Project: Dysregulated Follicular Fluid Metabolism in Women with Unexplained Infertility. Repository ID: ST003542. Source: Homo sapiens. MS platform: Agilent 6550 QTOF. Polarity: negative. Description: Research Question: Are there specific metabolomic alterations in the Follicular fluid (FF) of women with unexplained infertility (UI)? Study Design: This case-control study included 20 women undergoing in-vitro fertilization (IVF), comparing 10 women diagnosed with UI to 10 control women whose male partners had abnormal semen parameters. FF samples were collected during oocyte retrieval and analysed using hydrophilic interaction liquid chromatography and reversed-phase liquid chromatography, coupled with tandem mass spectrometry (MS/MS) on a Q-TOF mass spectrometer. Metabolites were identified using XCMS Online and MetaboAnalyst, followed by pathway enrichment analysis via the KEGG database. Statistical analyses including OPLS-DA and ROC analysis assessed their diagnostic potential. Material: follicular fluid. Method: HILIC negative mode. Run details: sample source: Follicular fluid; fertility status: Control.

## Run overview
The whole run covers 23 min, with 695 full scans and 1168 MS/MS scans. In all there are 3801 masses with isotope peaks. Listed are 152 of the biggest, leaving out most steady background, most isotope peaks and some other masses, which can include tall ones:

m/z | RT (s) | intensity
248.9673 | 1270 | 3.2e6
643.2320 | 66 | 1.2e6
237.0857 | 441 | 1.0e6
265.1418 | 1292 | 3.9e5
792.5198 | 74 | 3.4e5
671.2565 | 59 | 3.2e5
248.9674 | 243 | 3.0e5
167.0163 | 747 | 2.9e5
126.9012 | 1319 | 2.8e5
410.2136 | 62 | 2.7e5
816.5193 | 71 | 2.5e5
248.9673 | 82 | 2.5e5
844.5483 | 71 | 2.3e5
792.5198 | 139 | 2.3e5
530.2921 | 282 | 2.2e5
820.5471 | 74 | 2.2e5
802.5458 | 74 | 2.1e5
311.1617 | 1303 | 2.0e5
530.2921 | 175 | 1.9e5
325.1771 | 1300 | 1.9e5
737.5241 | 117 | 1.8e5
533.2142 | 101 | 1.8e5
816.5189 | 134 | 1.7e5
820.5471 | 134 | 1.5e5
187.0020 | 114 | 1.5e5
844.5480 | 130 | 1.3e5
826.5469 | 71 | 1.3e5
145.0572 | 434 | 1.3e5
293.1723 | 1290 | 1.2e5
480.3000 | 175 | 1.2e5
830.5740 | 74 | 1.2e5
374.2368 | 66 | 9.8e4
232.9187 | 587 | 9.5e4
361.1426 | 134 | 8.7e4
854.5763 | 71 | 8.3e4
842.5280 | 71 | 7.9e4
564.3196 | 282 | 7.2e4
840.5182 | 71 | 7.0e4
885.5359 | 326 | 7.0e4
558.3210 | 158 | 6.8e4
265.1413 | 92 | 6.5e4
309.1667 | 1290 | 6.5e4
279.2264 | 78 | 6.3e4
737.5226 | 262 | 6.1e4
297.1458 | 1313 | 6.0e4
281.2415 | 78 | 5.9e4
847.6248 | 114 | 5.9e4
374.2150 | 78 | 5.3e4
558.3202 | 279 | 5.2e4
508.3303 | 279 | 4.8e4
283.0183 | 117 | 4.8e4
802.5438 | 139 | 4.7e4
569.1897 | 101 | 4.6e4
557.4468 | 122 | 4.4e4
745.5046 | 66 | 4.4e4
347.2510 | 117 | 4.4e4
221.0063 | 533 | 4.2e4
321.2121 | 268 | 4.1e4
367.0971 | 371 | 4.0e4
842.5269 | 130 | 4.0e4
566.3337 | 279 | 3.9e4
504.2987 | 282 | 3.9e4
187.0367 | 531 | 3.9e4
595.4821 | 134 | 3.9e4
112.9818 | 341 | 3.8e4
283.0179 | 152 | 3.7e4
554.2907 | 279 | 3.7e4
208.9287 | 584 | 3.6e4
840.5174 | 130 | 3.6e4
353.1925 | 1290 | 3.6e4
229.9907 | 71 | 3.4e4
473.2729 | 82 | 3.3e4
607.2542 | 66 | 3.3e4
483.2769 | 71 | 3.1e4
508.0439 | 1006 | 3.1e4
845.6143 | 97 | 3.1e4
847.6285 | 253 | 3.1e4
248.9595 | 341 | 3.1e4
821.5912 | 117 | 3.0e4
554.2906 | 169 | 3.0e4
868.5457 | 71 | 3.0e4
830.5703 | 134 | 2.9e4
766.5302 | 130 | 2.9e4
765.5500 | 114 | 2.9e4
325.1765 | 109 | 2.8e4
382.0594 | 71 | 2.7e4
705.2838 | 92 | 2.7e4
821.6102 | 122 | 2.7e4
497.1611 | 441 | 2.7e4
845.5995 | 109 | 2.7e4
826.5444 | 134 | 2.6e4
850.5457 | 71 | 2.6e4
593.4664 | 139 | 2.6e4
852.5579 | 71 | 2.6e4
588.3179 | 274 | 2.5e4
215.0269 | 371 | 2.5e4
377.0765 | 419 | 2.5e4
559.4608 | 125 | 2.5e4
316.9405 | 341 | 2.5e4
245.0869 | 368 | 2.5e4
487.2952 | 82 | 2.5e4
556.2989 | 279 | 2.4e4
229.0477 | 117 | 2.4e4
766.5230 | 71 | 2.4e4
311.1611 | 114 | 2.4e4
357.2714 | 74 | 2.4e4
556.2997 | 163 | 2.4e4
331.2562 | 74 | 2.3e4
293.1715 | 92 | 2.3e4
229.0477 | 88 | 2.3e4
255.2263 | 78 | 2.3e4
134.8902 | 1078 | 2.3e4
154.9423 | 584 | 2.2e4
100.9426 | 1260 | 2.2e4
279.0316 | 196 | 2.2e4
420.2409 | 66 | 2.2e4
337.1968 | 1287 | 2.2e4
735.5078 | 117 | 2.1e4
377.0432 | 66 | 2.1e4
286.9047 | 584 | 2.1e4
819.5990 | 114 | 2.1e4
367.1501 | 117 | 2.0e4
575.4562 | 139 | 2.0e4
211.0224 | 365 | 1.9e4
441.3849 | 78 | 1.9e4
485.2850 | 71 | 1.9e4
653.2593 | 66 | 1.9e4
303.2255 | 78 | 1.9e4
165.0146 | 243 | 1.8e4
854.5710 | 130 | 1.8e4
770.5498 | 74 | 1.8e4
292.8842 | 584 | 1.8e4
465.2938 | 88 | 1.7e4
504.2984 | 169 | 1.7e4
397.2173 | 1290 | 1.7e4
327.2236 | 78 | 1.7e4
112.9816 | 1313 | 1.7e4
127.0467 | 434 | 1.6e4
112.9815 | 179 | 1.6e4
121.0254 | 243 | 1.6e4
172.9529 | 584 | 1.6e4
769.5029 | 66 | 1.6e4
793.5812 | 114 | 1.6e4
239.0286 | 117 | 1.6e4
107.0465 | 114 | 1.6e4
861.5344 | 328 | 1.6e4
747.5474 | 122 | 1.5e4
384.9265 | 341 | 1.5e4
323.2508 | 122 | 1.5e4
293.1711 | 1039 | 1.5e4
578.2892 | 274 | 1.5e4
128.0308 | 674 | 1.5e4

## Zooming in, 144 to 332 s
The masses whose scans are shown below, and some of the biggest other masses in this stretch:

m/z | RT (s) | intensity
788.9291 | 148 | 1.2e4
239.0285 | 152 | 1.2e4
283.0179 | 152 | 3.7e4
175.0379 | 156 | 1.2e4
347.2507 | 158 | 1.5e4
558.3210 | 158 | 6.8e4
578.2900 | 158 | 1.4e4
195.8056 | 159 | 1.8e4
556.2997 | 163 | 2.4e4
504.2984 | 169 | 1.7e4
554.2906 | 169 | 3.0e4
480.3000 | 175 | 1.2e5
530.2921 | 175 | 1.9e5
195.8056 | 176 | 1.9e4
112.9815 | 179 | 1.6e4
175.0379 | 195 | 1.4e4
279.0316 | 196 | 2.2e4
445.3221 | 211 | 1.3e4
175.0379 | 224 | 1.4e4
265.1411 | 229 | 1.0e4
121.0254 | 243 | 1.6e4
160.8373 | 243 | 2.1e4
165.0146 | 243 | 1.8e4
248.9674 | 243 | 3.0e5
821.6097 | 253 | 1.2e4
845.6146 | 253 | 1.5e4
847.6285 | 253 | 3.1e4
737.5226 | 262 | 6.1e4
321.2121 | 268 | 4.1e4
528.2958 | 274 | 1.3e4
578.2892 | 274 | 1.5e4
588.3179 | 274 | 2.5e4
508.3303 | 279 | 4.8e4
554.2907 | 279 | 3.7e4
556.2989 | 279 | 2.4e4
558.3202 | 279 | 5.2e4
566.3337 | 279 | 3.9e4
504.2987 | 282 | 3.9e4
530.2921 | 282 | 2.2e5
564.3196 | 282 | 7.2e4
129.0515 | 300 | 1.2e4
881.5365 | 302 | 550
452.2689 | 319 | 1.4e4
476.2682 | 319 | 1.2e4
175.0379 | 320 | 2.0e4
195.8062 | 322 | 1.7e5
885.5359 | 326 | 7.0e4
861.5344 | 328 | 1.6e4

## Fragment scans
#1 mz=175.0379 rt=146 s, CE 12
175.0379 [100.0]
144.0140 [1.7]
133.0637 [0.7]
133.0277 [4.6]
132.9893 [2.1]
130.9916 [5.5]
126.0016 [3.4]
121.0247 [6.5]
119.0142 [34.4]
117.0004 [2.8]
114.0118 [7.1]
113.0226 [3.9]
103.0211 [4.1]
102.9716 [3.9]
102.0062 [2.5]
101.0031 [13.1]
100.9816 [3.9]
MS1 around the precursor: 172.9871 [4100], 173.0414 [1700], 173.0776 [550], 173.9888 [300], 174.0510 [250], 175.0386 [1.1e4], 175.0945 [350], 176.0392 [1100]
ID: Ion formula probably C10H7O3-. This scan alone may not settle the call.

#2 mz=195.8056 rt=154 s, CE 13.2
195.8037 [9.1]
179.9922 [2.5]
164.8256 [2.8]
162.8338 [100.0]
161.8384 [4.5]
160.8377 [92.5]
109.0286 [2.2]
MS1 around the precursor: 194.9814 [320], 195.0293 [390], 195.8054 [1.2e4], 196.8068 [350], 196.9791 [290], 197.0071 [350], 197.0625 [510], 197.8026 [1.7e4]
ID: Reads as inorganic or metal-containing ion. (p = 0.80)

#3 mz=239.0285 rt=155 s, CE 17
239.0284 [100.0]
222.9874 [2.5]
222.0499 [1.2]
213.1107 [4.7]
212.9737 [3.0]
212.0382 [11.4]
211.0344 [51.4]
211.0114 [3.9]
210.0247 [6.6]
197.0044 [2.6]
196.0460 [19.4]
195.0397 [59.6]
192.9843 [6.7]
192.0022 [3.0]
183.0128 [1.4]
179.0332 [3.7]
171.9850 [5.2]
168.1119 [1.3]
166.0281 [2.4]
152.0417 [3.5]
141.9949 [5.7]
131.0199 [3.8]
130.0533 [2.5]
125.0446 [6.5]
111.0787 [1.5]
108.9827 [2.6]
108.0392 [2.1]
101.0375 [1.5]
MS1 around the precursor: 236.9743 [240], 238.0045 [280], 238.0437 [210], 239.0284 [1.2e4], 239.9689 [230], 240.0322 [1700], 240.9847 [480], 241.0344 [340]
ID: Precursor loses CO to 211.0344, CO2 to 195.0397.

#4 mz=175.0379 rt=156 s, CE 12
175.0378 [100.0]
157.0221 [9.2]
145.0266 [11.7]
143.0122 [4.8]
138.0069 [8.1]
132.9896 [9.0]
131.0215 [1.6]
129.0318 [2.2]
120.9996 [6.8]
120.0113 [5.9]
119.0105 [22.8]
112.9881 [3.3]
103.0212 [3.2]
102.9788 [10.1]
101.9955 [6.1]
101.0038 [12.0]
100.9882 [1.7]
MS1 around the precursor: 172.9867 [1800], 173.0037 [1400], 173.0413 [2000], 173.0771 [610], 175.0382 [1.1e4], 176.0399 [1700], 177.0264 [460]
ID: Ion formula probably C10H7O3-. This scan alone may not settle the call.

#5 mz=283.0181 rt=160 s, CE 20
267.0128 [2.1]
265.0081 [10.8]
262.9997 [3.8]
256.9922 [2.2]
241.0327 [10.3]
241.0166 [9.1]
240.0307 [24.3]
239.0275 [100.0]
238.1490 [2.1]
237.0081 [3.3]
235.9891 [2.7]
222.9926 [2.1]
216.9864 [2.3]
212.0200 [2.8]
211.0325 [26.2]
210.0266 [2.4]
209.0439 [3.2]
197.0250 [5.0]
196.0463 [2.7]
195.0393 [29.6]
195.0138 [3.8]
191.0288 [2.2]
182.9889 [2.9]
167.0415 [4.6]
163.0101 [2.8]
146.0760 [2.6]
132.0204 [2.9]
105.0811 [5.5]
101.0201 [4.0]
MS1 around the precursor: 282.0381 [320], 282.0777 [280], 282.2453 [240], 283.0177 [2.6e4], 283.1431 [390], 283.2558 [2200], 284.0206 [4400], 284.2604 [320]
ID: Precursor loses H2O to 265.0081, CO2 to 239.0275.

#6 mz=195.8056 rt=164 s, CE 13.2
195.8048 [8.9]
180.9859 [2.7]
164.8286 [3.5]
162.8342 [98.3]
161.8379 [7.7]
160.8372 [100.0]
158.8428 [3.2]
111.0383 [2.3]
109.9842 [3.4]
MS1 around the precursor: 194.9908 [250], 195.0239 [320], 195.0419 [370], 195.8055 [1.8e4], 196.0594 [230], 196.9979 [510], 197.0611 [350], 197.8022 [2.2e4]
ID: Reads as inorganic or metal-containing ion. (p = 0.80)

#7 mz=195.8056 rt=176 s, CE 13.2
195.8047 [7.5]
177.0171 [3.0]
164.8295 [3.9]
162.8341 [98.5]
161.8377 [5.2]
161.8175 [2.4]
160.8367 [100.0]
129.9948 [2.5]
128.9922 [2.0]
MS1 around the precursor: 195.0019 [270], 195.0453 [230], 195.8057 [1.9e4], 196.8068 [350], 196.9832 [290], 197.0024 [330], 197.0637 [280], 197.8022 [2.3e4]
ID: Reads as inorganic or metal-containing ion. (p = 0.80)

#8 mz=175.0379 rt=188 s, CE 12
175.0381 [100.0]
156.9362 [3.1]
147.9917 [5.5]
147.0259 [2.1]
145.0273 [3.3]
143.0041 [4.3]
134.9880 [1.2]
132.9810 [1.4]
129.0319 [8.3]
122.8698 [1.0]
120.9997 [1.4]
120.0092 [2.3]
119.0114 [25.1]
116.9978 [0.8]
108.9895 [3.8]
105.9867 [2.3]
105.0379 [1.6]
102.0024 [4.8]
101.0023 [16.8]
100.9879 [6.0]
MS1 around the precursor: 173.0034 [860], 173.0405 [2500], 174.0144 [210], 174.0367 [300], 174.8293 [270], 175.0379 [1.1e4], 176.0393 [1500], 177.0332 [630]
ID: Ion formula probably C10H7O3-. This scan alone may not settle the call.

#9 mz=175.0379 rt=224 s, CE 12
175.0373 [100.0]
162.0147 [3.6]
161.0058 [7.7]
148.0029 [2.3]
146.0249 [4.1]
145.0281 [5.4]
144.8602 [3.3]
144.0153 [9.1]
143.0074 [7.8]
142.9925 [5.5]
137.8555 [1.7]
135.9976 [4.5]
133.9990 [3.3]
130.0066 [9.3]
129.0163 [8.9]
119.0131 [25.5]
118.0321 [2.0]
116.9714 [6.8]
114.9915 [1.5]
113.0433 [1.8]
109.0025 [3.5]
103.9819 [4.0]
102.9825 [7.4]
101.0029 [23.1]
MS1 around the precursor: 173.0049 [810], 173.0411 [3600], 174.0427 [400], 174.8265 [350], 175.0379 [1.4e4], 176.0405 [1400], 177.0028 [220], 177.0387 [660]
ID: Ion formula probably C10H7O3-. This scan alone may not settle the call.

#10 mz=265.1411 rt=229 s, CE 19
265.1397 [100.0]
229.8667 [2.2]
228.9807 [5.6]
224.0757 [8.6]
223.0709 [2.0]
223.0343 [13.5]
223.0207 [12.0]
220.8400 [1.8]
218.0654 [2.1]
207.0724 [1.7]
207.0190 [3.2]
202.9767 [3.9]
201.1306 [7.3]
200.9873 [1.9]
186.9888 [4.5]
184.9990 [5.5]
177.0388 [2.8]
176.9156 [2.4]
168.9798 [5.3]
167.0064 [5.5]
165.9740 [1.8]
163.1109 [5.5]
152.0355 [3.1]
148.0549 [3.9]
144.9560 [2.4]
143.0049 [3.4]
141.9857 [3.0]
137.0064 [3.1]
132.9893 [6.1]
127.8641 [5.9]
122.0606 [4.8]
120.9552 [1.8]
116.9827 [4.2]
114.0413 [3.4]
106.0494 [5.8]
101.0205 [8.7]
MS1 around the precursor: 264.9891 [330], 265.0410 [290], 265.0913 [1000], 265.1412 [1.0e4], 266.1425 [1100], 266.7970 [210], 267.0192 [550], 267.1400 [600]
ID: No annotation.

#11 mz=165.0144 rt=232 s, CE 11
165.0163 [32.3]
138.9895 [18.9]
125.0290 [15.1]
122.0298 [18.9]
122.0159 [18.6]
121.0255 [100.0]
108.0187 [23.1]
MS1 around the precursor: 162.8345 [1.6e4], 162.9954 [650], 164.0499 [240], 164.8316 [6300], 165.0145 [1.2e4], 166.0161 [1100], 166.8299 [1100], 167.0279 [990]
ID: Precursor loses CO2 to 121.0255. By mass alone: 108.0187 C4H2N3O-.

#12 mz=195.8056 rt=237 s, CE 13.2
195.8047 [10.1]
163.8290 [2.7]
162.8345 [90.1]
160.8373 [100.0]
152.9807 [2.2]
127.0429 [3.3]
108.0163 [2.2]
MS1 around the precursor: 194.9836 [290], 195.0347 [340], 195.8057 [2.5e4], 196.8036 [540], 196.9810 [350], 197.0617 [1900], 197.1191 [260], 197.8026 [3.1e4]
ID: Reads as inorganic or metal-containing ion. (p = 0.80)

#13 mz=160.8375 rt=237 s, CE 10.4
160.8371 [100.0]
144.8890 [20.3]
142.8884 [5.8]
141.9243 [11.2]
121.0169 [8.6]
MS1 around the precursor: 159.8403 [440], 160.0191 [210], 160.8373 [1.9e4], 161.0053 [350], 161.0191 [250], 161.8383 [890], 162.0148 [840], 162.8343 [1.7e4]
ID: Reads as inorganic or metal-containing ion. This scan alone may not settle the call. (p = 0.78)

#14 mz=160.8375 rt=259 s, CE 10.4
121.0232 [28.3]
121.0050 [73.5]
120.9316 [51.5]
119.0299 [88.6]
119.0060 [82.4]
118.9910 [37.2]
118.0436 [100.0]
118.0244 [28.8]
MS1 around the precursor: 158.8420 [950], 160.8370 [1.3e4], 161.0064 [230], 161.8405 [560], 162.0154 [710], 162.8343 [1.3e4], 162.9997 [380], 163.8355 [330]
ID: Reads as inorganic or metal-containing ion. This scan alone may not settle the call. (p = 0.76)

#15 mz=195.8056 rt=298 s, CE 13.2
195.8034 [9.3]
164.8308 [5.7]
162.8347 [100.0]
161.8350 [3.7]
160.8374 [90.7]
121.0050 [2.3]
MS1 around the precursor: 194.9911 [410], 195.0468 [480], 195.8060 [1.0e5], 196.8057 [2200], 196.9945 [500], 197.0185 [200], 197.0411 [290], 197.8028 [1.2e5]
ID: Reads as inorganic or metal-containing ion. (p = 0.80)

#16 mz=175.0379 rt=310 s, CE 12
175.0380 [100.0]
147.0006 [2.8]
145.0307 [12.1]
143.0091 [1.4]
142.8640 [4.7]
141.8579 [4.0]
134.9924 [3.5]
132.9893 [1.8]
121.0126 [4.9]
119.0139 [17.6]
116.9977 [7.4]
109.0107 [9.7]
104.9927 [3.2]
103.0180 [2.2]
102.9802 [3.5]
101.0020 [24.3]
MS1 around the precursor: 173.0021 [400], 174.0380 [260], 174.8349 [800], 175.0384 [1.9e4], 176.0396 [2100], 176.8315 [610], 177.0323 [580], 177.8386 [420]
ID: Reads as calcium adduct ion (CaC5H10N3Na-). (p = 0.59)

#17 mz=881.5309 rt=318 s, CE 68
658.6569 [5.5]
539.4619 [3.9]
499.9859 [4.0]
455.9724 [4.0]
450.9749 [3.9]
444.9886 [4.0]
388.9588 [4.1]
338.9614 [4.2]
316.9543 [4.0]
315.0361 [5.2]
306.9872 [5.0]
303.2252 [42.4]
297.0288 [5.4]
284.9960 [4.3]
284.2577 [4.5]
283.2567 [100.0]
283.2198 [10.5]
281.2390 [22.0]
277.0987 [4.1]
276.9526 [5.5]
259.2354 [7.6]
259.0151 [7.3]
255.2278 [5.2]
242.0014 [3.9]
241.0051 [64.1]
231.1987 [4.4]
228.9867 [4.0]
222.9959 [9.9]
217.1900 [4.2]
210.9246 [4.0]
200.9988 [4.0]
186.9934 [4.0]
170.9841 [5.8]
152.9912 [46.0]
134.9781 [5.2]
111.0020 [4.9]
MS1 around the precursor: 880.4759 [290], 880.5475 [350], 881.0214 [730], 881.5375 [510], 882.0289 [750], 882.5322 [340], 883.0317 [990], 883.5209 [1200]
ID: Ion formula probably C44H82O15P-. The spectrum may be mixed.

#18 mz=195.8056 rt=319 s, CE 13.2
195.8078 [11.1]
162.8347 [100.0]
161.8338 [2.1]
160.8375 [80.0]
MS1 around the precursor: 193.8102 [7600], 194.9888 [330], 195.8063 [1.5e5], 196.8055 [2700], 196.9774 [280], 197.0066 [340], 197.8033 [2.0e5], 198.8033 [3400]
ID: Reads as inorganic or metal-containing ion. (p = 0.80)

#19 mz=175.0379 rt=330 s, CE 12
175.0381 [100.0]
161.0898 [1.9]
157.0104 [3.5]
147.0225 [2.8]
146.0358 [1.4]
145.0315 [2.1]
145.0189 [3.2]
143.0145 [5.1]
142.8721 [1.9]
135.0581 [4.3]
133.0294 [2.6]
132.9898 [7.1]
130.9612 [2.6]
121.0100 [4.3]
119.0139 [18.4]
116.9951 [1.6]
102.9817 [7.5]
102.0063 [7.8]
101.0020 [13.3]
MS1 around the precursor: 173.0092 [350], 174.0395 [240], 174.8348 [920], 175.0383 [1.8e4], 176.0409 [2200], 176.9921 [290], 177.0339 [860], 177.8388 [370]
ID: Ion formula probably C10H7O3-. This scan alone may not settle the call.

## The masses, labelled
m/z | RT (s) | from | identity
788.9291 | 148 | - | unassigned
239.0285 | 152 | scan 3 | unassigned
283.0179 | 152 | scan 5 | unassigned
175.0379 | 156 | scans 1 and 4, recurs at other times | tentatively C10H7O3- (perhaps background, or a peak's tail)
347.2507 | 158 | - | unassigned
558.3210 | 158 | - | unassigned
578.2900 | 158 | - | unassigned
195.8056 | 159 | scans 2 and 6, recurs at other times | probably an inorganic or metal-containing ion (perhaps background, or a peak's tail)
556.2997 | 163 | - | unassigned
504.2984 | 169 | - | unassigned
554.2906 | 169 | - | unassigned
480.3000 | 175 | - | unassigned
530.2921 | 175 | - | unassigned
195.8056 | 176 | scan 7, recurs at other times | probably an inorganic or metal-containing ion (perhaps background, or a peak's tail)
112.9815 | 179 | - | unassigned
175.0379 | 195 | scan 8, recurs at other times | tentatively C10H7O3- (perhaps background, or a peak's tail)
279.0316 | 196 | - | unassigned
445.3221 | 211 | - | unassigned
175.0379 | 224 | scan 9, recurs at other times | tentatively C10H7O3- (perhaps background, or a peak's tail)
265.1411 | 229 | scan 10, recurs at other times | unassigned (perhaps background, or a peak's tail)
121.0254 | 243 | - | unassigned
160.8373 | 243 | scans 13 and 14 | probably an inorganic or metal-containing ion
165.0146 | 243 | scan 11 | unassigned
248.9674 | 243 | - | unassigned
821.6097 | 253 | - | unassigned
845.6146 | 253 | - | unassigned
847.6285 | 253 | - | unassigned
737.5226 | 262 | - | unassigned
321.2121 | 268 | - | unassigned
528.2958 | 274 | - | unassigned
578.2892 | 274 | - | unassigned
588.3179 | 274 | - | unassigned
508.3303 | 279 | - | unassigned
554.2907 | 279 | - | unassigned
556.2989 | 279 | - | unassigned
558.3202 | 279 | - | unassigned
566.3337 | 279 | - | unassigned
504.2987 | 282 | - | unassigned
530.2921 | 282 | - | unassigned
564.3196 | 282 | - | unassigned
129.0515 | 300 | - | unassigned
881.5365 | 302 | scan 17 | tentatively C44H82O15P- (the spectrum may be mixed)
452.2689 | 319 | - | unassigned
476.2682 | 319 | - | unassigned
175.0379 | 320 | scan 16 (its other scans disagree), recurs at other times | probably a calcium adduct ion (perhaps background, or a peak's tail)
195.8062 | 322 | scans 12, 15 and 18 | probably an inorganic or metal-containing ion
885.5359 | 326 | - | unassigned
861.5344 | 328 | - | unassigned